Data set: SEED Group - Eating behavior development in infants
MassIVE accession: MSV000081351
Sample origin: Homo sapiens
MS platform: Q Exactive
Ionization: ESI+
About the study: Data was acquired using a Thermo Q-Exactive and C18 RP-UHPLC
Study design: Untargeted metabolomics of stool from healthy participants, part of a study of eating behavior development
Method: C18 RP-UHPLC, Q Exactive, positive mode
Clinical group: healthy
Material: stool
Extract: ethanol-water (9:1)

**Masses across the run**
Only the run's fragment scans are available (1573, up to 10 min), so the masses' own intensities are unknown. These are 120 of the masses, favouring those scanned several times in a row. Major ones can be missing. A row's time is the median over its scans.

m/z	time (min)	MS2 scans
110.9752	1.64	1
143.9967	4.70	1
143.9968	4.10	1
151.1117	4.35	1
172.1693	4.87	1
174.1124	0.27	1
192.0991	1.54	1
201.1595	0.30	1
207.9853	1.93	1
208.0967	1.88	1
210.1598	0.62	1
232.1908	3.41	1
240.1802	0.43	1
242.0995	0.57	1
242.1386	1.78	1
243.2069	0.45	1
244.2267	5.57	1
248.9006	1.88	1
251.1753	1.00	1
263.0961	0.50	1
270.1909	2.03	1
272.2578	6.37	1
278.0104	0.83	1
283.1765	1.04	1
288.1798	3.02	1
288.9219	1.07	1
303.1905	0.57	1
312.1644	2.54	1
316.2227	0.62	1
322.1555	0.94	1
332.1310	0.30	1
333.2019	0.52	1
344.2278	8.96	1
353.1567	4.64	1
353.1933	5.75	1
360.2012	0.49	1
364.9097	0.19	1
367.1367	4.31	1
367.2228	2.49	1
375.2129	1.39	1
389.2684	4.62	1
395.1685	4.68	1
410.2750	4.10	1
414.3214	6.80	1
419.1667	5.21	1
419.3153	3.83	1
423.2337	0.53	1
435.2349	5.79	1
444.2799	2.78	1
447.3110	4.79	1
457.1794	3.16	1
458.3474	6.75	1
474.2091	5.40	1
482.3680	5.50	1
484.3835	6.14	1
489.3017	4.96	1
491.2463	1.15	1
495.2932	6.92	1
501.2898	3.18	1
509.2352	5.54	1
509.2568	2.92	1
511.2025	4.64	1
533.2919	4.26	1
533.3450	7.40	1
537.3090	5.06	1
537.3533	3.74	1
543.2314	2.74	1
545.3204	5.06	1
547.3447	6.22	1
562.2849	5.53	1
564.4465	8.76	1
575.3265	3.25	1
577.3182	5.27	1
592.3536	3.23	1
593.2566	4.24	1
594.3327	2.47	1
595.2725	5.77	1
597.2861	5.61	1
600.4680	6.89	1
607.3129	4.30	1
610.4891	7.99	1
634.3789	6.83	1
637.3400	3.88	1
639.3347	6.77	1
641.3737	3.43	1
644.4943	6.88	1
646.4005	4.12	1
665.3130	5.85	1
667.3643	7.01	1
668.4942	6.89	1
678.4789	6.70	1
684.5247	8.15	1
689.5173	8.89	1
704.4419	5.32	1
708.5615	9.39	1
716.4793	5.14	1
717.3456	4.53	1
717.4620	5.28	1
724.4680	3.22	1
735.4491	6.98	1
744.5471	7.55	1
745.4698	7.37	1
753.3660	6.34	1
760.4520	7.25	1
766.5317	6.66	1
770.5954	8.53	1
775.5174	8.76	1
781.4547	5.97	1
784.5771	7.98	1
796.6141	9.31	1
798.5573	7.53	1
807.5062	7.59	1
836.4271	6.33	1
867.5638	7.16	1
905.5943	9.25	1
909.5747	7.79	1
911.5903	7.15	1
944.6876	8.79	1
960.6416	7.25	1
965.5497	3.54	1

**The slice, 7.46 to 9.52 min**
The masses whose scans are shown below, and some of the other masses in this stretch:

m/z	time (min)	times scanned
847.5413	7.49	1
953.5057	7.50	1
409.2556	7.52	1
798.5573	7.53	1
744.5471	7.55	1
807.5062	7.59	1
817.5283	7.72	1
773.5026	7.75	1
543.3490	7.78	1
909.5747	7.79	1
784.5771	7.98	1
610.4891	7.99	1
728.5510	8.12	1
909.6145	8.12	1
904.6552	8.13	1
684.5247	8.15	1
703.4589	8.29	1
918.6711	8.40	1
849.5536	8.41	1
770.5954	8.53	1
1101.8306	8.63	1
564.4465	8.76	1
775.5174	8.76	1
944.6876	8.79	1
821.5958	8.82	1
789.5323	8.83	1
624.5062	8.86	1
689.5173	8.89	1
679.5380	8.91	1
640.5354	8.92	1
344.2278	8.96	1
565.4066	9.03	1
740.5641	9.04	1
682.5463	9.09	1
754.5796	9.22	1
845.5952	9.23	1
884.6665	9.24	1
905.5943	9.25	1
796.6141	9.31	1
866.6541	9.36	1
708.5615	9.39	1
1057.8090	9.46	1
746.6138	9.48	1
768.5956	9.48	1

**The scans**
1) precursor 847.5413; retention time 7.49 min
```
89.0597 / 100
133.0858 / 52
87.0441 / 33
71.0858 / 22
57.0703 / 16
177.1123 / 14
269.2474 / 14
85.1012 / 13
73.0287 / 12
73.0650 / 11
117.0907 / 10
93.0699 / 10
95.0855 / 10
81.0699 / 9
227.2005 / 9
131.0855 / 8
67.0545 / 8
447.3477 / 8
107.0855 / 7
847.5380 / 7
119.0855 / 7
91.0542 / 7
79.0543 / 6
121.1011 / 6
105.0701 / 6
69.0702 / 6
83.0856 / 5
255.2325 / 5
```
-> Best ion formula, uncertain: C42H80NaO15+. This ion alone may not settle the call. Confidence 0.73.
Peak formulas, by exact mass: 847.5380 C42H80NaO15+ (precursor) | 447.3477 C28H47O4+ | 269.2474 C17H33O2+ | 255.2325 C16H31O2+ | 227.2005 C14H27O2+ | 177.1123 C8H17O4+ | 131.0855 C10H11+ | 121.1011 C9H13+ | 119.0855 C9H11+ | 117.0907 C6H13O2+ | 107.0855 C8H11+ | 105.0701 C8H9+ | 95.0855 C7H11+ | 93.0699 C7H9+ | 91.0542 C7H7+ | 89.0597 C4H9O2+ | 87.0441 C4H7O2+ | 85.1012 C6H13+ | 83.0856 C6H11+ | 81.0699 C6H9+ | 79.0543 C6H7+ | 73.0650 C4H9O+ | 73.0287 C3H5O2+ | 71.0858 C5H11+ | 69.0702 C5H9+ | 67.0545 C5H7+ | 57.0703 C4H9+

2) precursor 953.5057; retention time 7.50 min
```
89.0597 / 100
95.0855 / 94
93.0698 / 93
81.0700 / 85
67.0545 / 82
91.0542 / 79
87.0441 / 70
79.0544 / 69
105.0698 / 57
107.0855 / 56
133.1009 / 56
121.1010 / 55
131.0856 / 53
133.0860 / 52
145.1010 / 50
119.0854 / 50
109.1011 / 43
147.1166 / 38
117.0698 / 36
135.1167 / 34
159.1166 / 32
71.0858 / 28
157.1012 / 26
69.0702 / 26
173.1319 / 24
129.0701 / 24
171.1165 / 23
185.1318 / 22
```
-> Best ion formula, uncertain: C47H78NaO18+. This ion alone may not settle the call. Confidence 0.73.
Peak formulas, by exact mass: 185.1318 C14H17+ | 173.1319 C13H17+ | 171.1165 C13H15+ | 159.1166 C12H15+ | 157.1012 C12H13+ | 147.1166 C11H15+ | 145.1010 C11H13+ | 135.1167 C10H15+ | 131.0856 C10H11+ | 129.0701 C10H9+ | 121.1010 C9H13+ | 119.0854 C9H11+ | 117.0698 C9H9+ | 109.1011 C8H13+ | 107.0855 C8H11+ | 105.0698 C8H9+ | 95.0855 C7H11+ | 93.0698 C7H9+ | 91.0542 C7H7+ | 89.0597 C4H9O2+ | 87.0441 C4H7O2+ | 81.0700 C6H9+ | 79.0544 C6H7+ | 71.0858 C5H11+ | 69.0702 C5H9+ | 67.0545 C5H7+

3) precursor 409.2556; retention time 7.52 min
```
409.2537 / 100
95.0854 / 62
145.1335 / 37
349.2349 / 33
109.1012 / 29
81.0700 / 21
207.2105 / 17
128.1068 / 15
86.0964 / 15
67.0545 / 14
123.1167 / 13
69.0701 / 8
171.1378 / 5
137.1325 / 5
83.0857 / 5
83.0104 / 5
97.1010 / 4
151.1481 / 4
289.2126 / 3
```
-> Neutral losses: C2H4O2 to 349.2349. Fragments with one fitting formula: 171.1378 C10H19O2+, 151.1481 C11H19+, 145.1335 C7H17N2O+, 137.1325 C10H17+, 128.1068 C7H14NO+, 123.1167 C9H15+, 109.1012 C8H13+, 97.1010 C7H13+, 95.0854 C7H11+, 86.0964 C5H12N+, 83.0857 C6H11+, 81.0700 C6H9+, 69.0701 C5H9+, 67.0545 C5H7+. Possible markers: 86.0964 (leucine or isoleucine immonium). Ranked ion formulas (unconfirmed): C19H33N6O4+, score 0.34.

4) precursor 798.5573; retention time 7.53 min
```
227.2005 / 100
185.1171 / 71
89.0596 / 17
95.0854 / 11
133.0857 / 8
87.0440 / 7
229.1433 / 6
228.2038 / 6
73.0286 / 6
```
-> C40H80NO14+; most likely C40H76O14 as [M+NH4]+. No structure assigned. Confidence 0.82.
Peak formulas, by exact mass: 229.1433 C12H21O4+ | 227.2005 C14H27O2+ | 185.1171 C10H17O3+ | 95.0854 C7H11+ | 89.0596 C4H9O2+ | 87.0440 C4H7O2+ | 73.0286 C3H5O2+
Ranked candidates for C40H76O14 [M+NH4]+: 15% CCCCCCCCCCCC(=O)OCCOCCOCCOCCOCCOCCOCCOCCOCCOC(=O)CCCCCCCCC(=O)O (in silico) | 85% something else

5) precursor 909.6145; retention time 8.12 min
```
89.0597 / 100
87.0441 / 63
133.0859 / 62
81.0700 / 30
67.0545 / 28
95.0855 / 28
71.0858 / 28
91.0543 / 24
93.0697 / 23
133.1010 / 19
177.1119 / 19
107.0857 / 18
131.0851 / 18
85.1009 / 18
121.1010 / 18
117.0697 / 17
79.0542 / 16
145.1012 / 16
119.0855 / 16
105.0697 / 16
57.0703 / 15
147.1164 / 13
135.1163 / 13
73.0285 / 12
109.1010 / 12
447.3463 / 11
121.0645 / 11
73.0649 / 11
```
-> Fragments with one fitting formula: 147.1164 C11H15+, 145.1012 C11H13+, 135.1163 C10H15+, 131.0851 C10H11+, 121.1010 C9H13+, 121.0645 C8H9O+, 119.0855 C9H11+, 117.0697 C9H9+, 109.1010 C8H13+, 107.0857 C8H11+, 105.0697 C8H9+, 95.0855 C7H11+, 93.0697 C7H9+, 91.0543 C7H7+, 89.0597 C4H9O2+, 87.0441 C4H7O2+, 85.1009 C6H13+, 81.0700 C6H9+, 79.0542 C6H7+, 73.0649 C4H9O+, 73.0285 C3H5O2+, 71.0858 C5H11+, 67.0545 C5H7+, 57.0703 C4H9+. Possible markers: 91.0543 (benzyl or tropylium), 89.0597 (polyethylene glycol unit).

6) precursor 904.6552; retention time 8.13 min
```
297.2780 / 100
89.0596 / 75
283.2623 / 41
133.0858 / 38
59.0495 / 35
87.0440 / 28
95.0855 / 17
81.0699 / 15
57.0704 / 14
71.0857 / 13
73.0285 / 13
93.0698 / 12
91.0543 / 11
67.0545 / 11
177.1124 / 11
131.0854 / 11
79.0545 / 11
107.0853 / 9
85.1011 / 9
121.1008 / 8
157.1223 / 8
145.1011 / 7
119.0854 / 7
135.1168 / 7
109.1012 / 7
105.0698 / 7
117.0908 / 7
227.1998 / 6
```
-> Fragments with one fitting formula: 157.1223 C9H17O2+, 145.1011 C11H13+, 135.1168 C10H15+, 131.0854 C10H11+, 121.1008 C9H13+, 119.0854 C9H11+, 117.0908 C6H13O2+, 109.1012 C8H13+, 107.0853 C8H11+, 105.0698 C8H9+, 95.0855 C7H11+, 93.0698 C7H9+, 91.0543 C7H7+, 89.0596 C4H9O2+, 87.0440 C4H7O2+, 85.1011 C6H13+, 81.0699 C6H9+, 79.0545 C6H7+, 73.0285 C3H5O2+, 71.0857 C5H11+, 67.0545 C5H7+, 59.0495 C3H7O+, 57.0704 C4H9+. Possible markers: 89.0596 (polyethylene glycol unit).

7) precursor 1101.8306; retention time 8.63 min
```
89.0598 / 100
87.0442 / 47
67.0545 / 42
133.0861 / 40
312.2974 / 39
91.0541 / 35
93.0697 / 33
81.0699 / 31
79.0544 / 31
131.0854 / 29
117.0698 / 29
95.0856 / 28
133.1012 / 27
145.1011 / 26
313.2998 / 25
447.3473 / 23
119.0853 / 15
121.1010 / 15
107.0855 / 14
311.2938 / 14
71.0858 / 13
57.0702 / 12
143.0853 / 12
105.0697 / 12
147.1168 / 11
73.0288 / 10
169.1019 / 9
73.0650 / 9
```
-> Fragments with one fitting formula: 147.1168 C11H15+, 145.1011 C11H13+, 143.0853 C11H11+, 131.0854 C10H11+, 121.1010 C9H13+, 119.0853 C9H11+, 117.0698 C9H9+, 107.0855 C8H11+, 105.0697 C8H9+, 95.0856 C7H11+, 93.0697 C7H9+, 91.0541 C7H7+, 89.0598 C4H9O2+, 87.0442 C4H7O2+, 81.0699 C6H9+, 79.0544 C6H7+, 73.0650 C4H9O+, 73.0288 C3H5O2+, 71.0858 C5H11+, 67.0545 C5H7+, 57.0702 C4H9+. Possible markers: 91.0541 (benzyl or tropylium), 89.0598 (polyethylene glycol unit).

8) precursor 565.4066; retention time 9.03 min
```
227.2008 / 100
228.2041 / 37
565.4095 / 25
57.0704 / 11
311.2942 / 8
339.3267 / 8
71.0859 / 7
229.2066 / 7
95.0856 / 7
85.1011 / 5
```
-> Fragments with one fitting formula: 95.0856 C7H11+, 71.0859 C5H11+, 57.0704 C4H9+.

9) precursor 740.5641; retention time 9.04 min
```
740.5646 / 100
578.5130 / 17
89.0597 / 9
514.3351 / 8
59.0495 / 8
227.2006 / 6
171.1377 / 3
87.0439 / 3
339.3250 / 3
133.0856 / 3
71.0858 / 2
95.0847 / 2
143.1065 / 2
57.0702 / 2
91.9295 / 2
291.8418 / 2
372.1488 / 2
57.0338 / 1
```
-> A weak lead: HexCer 34:0;O3, C40H79NO9, [M+Na]+. Confidence 0.51.
Peak formulas, by exact mass: 740.5646 C40H79NNaO9+ (precursor) | 514.3351 C25H49NNaO8+ | 339.3250 C22H43O2+ | 227.2006 C14H27O2+ | 171.1377 C10H19O2+ | 143.1065 C8H15O2+ | 95.0847 C7H11+ | 87.0439 C4H7O2+ | 71.0858 C5H11+ | 59.0495 C3H7O+ | 57.0702 C4H9+ | 57.0338 C3H5O+

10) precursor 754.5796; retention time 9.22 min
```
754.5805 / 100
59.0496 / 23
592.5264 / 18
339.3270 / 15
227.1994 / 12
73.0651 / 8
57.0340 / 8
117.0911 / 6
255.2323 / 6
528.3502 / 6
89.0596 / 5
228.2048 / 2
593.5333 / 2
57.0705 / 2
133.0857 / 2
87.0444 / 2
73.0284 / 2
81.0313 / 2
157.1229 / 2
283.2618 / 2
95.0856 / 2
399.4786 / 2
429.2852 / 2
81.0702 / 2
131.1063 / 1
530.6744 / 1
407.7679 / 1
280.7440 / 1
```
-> A weak lead: HexCer 35:0;O3, C41H81NO9, [M+Na]+. Confidence 0.60.
Peak formulas, by exact mass: 754.5805 C41H81NNaO9+ (precursor) | 592.5264 C35H71NNaO4+ | 528.3502 C26H51NNaO8+ | 429.2852 C23H41O7+ | 255.2323 C16H31O2+ | 157.1229 C9H17O2+ | 131.1063 C7H15O2+ | 117.0911 C6H13O2+ | 95.0856 C7H11+ | 87.0444 C4H7O2+ | 81.0702 C6H9+ | 81.0313 C3H6NaO+ | 73.0651 C4H9O+ | 73.0284 C3H5O2+ | 59.0496 C3H7O+ | 57.0705 C4H9+ | 57.0340 C3H5O+

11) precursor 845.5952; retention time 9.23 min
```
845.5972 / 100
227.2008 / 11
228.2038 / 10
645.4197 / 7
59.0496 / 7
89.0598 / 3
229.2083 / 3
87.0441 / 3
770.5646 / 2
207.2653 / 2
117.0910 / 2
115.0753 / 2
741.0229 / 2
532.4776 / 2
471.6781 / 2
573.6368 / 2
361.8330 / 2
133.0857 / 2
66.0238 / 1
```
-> C44H86NaO13+; most likely C44H86O13 as [M+Na]+. No structure assigned. This ion alone may not settle the call. Confidence 0.72.
Peak formulas, by exact mass: 845.5972 C44H86NaO13+ (precursor) | 645.4197 C32H62NaO11+ | 227.2008 C14H27O2+ | 117.0910 C6H13O2+ | 115.0753 C6H11O2+ | 87.0441 C4H7O2+ | 59.0496 C3H7O+

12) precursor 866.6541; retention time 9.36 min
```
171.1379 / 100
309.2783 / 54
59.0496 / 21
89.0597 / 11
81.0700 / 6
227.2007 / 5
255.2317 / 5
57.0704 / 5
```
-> Best ion formula, uncertain: C46H92NO13+. This ion alone may not settle the call. Confidence 0.54.
Peak formulas, by exact mass: 309.2783 C20H37O2+ | 255.2317 C16H31O2+ | 227.2007 C14H27O2+ | 171.1379 C10H19O2+ | 81.0700 C6H9+ | 59.0496 C3H7O+ | 57.0704 C4H9+

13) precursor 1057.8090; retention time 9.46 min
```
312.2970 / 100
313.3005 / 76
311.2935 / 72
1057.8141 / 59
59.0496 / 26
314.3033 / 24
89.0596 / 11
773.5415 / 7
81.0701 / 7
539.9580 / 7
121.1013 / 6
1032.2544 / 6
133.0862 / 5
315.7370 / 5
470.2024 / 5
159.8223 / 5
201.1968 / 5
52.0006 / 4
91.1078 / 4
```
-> Fragments with one fitting formula: 121.1013 C9H13+, 89.0596 C4H9O2+, 81.0701 C6H9+, 59.0496 C3H7O+.

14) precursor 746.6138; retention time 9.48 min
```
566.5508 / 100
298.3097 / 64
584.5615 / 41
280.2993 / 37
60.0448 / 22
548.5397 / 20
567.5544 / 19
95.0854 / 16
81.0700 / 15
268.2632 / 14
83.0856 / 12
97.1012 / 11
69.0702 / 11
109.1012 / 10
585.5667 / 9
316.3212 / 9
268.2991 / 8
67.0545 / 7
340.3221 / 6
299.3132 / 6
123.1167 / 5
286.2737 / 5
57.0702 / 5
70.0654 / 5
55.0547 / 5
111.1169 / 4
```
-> Likely the lipid HexCer 36:0;O3 (C42H83NO9, [M+H]+). Confidence 0.90.
Peak formulas, by exact mass: 584.5615 C36H74NO4+ | 566.5508 C36H72NO3+ | 548.5397 C36H70NO2+ | 316.3212 C19H42NO2+ | 298.3097 C19H40NO+ | 286.2737 C17H36NO2+ | 280.2993 C19H38N+ | 268.2991 C18H38N+ | 268.2632 C17H34NO+ | 123.1167 C9H15+ | 111.1169 C8H15+ | 109.1012 C8H13+ | 97.1012 C7H13+ | 95.0854 C7H11+ | 83.0856 C6H11+ | 81.0700 C6H9+ | 70.0654 C4H8N+ | 69.0702 C5H9+ | 67.0545 C5H7+ | 60.0448 C2H6NO+ | 57.0702 C4H9+ | 55.0547 C4H7+

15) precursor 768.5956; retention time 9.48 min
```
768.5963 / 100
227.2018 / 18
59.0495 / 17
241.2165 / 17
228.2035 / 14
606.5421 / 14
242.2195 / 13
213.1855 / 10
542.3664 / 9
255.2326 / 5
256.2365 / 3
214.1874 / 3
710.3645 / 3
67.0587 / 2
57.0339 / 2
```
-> Elutes with scan 14, and the two masses fit one molecule, C42H83NO9, as [M+H]+ there and [M+Na]+ here. So this ion is probably C42H83NNaO9+.
Peak formulas, by exact mass: 768.5963 C42H83NNaO9+ (precursor) | 606.5421 C36H73NNaO4+ | 542.3664 C27H53NNaO8+ | 255.2326 C16H31O2+ | 241.2165 C15H29O2+ | 213.1855 C13H25O2+ | 59.0495 C3H7O+ | 57.0339 C3H5O+

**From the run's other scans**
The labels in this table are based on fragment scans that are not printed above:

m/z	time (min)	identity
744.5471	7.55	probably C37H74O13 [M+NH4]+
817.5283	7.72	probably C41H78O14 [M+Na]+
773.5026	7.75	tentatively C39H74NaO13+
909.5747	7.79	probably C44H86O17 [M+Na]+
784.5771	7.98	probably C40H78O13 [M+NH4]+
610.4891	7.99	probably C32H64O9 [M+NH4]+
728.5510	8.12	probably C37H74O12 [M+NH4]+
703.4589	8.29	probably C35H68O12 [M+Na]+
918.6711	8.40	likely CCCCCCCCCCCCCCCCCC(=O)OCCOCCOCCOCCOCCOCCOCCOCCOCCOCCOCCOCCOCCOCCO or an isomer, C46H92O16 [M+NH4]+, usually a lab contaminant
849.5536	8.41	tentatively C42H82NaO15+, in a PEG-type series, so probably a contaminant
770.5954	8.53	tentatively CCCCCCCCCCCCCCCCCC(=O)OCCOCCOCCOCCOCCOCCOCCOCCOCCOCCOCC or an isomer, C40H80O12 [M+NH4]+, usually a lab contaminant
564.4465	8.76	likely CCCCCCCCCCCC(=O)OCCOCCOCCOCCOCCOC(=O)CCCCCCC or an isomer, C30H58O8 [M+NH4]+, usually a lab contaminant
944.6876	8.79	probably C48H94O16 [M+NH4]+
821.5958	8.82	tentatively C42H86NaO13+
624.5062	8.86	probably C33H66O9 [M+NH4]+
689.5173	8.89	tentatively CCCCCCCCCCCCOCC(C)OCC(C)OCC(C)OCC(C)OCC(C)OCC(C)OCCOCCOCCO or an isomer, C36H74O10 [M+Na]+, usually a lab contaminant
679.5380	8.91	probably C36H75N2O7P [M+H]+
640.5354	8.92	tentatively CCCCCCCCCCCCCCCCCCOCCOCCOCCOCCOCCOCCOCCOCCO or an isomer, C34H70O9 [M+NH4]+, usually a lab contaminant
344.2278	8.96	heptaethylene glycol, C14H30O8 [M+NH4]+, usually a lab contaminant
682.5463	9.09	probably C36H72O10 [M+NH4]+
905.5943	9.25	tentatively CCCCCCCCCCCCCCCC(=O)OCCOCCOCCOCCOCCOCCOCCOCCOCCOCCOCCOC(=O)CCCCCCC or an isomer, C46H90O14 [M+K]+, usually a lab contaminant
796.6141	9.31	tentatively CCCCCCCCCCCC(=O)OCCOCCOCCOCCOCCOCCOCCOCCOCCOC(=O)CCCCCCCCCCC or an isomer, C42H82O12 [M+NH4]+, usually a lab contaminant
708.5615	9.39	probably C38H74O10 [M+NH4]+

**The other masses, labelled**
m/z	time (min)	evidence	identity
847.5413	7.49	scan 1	tentatively C42H80NaO15+
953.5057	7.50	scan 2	tentatively C47H78NaO18+
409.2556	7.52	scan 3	not assigned
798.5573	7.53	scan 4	probably C40H76O14 [M+NH4]+
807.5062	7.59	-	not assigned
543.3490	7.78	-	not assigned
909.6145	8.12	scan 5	not assigned
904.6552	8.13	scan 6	not assigned
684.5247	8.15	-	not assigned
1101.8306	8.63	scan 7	not assigned
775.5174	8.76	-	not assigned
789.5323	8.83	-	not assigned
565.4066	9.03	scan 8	not assigned
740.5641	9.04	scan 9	tentatively HexCer 34:0;O3, C40H79NO9 [M+Na]+
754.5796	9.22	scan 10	tentatively HexCer 35:0;O3, C41H81NO9 [M+Na]+
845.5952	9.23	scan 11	probably C44H86O13 [M+Na]+
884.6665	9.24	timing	probably [M+NH4]+ of the molecule that gives 905.5943 (C46H90O14), usually a lab contaminant
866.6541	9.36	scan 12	tentatively C46H92NO13+
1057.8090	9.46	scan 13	not assigned
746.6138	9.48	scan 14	likely HexCer 36:0;O3, C42H83NO9 [M+H]+
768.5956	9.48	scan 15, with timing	probably [M+Na]+ of the molecule that gives 746.6138 (likely HexCer 36:0;O3)

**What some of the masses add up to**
- At 9.25 min, 2 masses probably come from one molecule, tentatively CCCCCCCCCCCCCCCC(=O)OCCOCCOCCOCCOCCOCCOCCOCCOCCOCCOCCOC(=O)CCCCCCC or an isomer (C46H90O14), usually a lab contaminant: 905.5943 [M+K]+ and 884.6665 [M+NH4]+.
- At 9.48 min, 2 masses probably come from one molecule, likely HexCer 36:0;O3 (C42H83NO9): 746.6138 [M+H]+ and 768.5956 [M+Na]+.